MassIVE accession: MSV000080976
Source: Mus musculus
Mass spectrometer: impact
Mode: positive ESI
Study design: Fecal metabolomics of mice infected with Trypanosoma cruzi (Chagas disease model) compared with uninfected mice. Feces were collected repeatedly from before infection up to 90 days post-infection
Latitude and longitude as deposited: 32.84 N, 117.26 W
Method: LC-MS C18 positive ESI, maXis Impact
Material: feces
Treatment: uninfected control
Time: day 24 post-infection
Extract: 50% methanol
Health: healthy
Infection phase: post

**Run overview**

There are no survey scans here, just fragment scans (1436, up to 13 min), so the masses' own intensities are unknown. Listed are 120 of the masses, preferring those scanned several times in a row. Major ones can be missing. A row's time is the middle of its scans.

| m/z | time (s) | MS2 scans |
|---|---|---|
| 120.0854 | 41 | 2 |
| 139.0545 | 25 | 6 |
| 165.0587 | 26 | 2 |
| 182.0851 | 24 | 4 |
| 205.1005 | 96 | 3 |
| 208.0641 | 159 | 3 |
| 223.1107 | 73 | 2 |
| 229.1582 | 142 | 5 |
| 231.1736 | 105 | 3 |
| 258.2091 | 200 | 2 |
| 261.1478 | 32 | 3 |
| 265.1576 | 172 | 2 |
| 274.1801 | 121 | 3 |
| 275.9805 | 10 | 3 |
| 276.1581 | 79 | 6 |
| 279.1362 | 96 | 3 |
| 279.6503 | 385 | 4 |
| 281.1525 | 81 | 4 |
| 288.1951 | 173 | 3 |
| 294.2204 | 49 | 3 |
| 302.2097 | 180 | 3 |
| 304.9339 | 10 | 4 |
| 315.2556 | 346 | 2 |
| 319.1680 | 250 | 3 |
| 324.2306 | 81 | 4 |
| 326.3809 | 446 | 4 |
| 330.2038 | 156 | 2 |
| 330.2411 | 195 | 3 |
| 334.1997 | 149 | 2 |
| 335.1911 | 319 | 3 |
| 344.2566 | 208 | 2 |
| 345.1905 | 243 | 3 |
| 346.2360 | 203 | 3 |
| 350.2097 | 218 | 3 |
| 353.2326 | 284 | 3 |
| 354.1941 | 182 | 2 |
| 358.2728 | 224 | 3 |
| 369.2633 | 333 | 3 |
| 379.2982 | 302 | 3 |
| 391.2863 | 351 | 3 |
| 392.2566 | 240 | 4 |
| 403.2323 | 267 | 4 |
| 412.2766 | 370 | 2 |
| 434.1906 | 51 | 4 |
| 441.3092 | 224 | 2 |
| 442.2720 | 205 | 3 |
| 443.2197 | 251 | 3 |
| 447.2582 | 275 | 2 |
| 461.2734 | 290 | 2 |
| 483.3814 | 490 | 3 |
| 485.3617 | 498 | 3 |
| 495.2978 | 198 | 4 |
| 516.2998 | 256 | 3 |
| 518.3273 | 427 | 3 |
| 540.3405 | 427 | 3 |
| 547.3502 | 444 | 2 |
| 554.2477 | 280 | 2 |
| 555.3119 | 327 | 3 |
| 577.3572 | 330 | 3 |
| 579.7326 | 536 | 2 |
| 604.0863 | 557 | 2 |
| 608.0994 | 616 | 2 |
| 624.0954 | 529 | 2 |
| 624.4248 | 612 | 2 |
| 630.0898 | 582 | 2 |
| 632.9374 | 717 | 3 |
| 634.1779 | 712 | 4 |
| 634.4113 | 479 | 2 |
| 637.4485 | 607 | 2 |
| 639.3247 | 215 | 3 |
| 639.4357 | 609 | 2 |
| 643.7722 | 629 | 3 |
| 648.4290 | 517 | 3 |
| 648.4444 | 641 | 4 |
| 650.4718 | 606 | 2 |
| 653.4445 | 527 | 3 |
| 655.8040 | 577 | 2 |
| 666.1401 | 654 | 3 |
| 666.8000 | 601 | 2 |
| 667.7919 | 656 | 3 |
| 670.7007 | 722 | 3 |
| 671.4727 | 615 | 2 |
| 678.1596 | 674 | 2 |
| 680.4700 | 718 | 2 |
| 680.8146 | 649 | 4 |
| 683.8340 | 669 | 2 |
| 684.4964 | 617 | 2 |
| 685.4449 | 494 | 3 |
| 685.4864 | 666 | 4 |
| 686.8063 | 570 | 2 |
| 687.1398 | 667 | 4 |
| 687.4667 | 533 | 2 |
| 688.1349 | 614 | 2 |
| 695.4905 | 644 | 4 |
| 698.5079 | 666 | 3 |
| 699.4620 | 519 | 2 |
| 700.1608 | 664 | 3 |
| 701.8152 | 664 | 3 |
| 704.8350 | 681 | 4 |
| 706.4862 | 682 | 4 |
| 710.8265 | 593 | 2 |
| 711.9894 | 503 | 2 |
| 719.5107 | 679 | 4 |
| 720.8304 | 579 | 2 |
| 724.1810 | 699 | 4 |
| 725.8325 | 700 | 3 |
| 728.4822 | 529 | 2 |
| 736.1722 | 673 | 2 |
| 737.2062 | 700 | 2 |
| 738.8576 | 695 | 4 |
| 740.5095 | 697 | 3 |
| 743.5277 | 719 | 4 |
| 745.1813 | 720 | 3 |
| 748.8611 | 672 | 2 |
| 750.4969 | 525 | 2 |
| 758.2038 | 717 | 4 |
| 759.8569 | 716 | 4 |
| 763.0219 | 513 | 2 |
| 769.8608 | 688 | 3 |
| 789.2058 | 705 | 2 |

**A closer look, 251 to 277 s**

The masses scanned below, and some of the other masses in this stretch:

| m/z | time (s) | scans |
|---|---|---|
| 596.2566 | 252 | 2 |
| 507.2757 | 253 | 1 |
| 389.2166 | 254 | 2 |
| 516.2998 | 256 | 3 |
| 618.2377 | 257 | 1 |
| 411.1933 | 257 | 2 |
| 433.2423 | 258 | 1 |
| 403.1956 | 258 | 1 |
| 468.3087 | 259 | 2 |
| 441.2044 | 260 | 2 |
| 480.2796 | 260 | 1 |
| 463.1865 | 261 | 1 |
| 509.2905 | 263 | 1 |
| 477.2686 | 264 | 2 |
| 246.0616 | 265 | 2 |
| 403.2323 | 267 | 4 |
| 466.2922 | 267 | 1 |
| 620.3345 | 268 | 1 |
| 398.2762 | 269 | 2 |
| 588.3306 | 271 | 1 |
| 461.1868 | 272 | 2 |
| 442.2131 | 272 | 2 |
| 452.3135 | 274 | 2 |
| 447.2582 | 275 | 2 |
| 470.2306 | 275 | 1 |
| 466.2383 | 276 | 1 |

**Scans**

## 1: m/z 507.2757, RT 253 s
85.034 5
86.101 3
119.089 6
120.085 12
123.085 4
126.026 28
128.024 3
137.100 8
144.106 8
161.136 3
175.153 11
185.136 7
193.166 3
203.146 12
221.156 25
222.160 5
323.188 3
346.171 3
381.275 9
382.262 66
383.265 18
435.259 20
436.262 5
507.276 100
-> Ion formula probably C23H43N2O8S+. (p = 0.51).
Assigned peaks: 507.276 precursor; 382.262 C21H36NO5+ loss of C2H7NO3S; 346.171 C16H28NO5S+ loss of C7H15NO3; 323.188 C18H27O5+; 185.136 C11H21S+; 161.136 C9H21S+; 126.026 C5H6N2S+•; 120.085 C5H14NS+; 119.089 C6H15S+

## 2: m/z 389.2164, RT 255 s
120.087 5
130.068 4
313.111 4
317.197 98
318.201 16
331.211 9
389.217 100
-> [M+Na]+ of C17H34O8; best candidate, uncertain: CCCCOCCOCCOCCOCCOCCOCCC(=O)O. This scan alone may not settle the call. (p = 0.64).
Ranked candidates for C17H34O8 [M+Na]+: 0.64 CCCCOCCOCCOCCOCCOCCOCCC(=O)O; 0.36 none of these
Assigned peaks: 389.217 precursor; 331.211 C15H32NaO6+ loss of C2H2O2

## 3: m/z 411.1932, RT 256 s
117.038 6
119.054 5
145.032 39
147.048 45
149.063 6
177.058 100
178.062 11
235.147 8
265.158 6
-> Likely COc1cc(C=CC(=O)NCCCCNC(=O)C=Cc2ccc(O)cc2)ccc1O (C23H26N2O5, [M+H]+). (p = 0.74). Likely class: Cinnamic acids and derivatives. This scan alone may not settle the call.
Ranked candidates for C23H26N2O5 [M+H]+: 0.74 COc1cc(C=CC(=O)NCCCCNC(=O)C=Cc2ccc(O)cc2)ccc1O; 0.26 none of these
Assigned peaks: 177.058 C13H7N+•

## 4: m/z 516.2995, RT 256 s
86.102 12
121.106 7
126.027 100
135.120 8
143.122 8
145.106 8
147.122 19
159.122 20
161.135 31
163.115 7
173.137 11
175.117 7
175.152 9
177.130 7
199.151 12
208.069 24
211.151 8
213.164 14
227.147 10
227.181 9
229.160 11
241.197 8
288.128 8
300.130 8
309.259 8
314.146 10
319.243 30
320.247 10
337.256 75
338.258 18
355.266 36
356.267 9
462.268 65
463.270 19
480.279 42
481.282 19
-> Composition C26H46NO7S+; not identified further. (p = 1.00). Likely class: Steroids and steroid derivatives.
Assigned peaks: 480.279 C26H42NO5S+ loss of 2 H2O; 355.266 C24H35O2+; 337.256 C24H33O+; 319.243 C24H31+; 309.259 C23H33+; 288.128 C13H22NO4S+; 241.197 C18H25+; 229.160 C16H21O+; 227.181 C17H23+; 227.147 C13H23OS+; 213.164 C16H21+; 173.137 C10H21S+; 163.115 C8H19OS+; 159.122 C9H19S+; 145.106 C8H17S+

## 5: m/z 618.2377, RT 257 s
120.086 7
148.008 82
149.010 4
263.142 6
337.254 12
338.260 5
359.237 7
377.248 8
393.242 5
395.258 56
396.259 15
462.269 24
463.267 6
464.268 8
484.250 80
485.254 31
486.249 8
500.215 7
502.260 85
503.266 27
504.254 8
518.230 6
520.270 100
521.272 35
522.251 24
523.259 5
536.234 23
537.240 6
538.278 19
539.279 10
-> Ion formula probably C26H45NNaO10S2+. (p = 0.69).
Ranked candidates for C26H45NO10S2 [M+Na]+: 0.20 3-Sulfocholyltaurine, CC(CCC(=O)NCCS(=O)(=O)O)C1CCC2C3C(O)CC4CC(OS(=O)(=O)O)CCC4(C)C3CC(O)C12C; 0.80 none of these
Assigned peaks: 538.278 C26H43NaO10+•; 518.230 C24H40NO7S2+ loss of C2H5NaO3; 148.008 C4H6NO3S+; 120.086 C5H14NS+

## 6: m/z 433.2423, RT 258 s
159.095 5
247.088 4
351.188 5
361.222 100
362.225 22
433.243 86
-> Ion C19H38NaO9+, likely [M+Na]+ of C19H38O9; structure open. (p = 0.71).
Ranked candidates for C19H38O9 [M+Na]+: 0.23 CCCCOCCOCCOCCOCCOCCOCCOCCC(=O)O; 0.77 none of these
Assigned peaks: 433.243 precursor; 361.222 C16H34NaO7+ loss of C3H4O2

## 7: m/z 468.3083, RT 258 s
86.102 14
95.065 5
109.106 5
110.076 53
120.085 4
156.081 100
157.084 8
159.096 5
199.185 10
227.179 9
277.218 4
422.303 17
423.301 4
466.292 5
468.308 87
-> Ion C24H42N3O6+, likely [M+H]+ of C24H41N3O6; structure open. This scan alone may not settle the call. (p = 0.74).
Assigned peaks: 468.308 precursor; 422.303 C23H40N3O4+ loss of CH2O2; 277.218 C18H29O2+ loss of C6H13N3O4; 156.081 C11H10N+

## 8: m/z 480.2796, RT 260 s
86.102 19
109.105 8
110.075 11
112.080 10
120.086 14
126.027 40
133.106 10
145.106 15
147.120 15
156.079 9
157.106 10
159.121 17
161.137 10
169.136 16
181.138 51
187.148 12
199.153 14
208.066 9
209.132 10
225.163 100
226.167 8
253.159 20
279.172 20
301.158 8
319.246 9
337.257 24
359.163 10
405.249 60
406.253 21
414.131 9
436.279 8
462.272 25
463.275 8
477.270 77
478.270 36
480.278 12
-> Composition C26H42NO5S+; not identified further. This scan alone may not settle the call.

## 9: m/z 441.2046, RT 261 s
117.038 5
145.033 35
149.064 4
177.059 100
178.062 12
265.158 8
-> [M+H]+ of Diferuloyl putrescine (C24H28N2O6); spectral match. COc1cc(C=CC(=O)NCCCCNC(=O)C=Cc2ccc(O)c(OC)c2)ccc1O. (Benzenoids > Phenols).
Assigned peaks: 177.059 C13H7N+•

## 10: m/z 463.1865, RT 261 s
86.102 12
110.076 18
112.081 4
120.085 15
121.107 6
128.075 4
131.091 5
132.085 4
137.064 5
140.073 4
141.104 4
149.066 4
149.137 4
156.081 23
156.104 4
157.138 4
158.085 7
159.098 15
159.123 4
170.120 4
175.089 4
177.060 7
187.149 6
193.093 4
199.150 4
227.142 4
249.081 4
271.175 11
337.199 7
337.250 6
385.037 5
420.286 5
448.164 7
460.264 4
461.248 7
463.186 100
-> Elutes with scan 9, and together they fit one molecule, C24H28N2O6, as [M+H]+ there and [M+Na]+ here. So this ion is probably C24H28N2NaO6+.

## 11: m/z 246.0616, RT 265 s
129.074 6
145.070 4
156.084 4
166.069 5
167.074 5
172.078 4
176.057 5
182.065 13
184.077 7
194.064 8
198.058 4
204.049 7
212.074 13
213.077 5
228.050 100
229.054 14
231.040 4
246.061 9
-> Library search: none. Formula: undetermined. Mass differences fit H2O to 228.050, H2S to 212.074.

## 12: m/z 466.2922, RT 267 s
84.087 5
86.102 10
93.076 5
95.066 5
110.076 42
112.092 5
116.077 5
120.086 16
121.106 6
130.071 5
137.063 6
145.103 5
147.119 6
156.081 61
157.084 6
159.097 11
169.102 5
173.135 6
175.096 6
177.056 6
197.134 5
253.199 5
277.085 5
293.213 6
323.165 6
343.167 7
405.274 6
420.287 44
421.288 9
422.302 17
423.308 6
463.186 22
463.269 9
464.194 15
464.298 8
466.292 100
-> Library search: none. Formula: undetermined. Mass differences fit CO2 to 422.302, CH2O2 to 420.287.

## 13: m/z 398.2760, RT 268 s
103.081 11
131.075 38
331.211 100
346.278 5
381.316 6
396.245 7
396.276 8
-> Ion formula probably C18H40NO8+. This ion alone may not settle the call.

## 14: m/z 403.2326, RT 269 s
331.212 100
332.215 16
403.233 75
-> Ion C18H36NaO8+, likely [M+Na]+ of C18H36O8; structure open. (p = 0.85).
Assigned peaks: 403.233 precursor; 331.212 C15H32NaO6+ loss of C3H4O2

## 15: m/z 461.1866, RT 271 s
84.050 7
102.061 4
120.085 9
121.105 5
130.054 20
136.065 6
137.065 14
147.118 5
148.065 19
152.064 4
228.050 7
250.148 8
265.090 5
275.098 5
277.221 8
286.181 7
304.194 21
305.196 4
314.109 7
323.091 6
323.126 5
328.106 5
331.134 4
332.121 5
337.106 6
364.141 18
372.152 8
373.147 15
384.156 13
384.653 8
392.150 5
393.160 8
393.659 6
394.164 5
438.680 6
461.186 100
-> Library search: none. Formula: undetermined.

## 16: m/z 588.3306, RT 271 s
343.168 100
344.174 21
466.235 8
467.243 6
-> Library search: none. Ranked ion formulas (unconfirmed): C31H46N3O8+ 0.16; C29H51NO9P+ 0.16.

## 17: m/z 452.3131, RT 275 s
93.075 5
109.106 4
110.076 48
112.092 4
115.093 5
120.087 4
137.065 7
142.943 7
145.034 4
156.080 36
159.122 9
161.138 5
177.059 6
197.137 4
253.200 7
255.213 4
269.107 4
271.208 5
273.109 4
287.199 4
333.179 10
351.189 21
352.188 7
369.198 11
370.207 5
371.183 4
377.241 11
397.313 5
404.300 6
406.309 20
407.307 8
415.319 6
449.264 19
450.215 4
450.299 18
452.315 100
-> Ion formula probably C24H42N3O5+.

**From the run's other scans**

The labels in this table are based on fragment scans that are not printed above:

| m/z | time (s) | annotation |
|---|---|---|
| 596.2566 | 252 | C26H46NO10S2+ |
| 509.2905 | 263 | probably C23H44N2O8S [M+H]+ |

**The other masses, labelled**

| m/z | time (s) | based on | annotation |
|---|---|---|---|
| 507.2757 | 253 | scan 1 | tentatively C23H43N2O8S+ |
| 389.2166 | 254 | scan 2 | tentatively CCCCOCCOCCOCCOCCOCCOCCC(=O)O, C17H34O8 [M+Na]+, usually a lab contaminant |
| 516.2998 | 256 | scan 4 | C26H46NO7S+ |
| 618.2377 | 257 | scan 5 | tentatively C26H45NNaO10S2+ |
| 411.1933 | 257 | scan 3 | likely COc1cc(C=CC(=O)NCCCCNC(=O)C=Cc2ccc(O)cc2)ccc1O, C23H26N2O5 [M+H]+ |
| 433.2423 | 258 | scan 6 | probably C19H38O9 [M+Na]+ |
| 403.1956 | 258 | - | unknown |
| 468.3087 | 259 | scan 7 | probably C24H41N3O6 [M+H]+ |
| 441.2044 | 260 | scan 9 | putatively Diferuloyl putrescine, C24H28N2O6 [M+H]+ |
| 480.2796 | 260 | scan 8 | probably C26H42NO5S+ |
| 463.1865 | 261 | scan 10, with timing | probably [M+Na]+ of the molecule that gives 441.2044 (putatively Diferuloyl putrescine) |
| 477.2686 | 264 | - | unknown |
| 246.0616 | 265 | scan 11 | unknown |
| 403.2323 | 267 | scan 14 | probably C18H36O8 [M+Na]+ |
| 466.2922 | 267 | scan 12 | unknown |
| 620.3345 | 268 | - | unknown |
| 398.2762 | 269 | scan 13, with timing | probably [M+NH4]+ of the molecule that gives 403.2323 (C18H36O8) |
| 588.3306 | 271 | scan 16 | unknown |
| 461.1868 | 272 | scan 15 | unknown |
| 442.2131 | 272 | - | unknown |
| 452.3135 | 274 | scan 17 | tentatively C24H42N3O5+ |
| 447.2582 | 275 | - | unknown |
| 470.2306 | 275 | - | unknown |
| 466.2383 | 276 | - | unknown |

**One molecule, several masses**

- At 260 s, 2 masses probably come from one molecule, putatively Diferuloyl putrescine (C24H28N2O6): 441.2044 [M+H]+ and 463.1865 [M+Na]+.
- At 267 s, 2 masses probably come from one molecule, C18H36O8: 403.2323 [M+Na]+ and 398.2762 [M+NH4]+.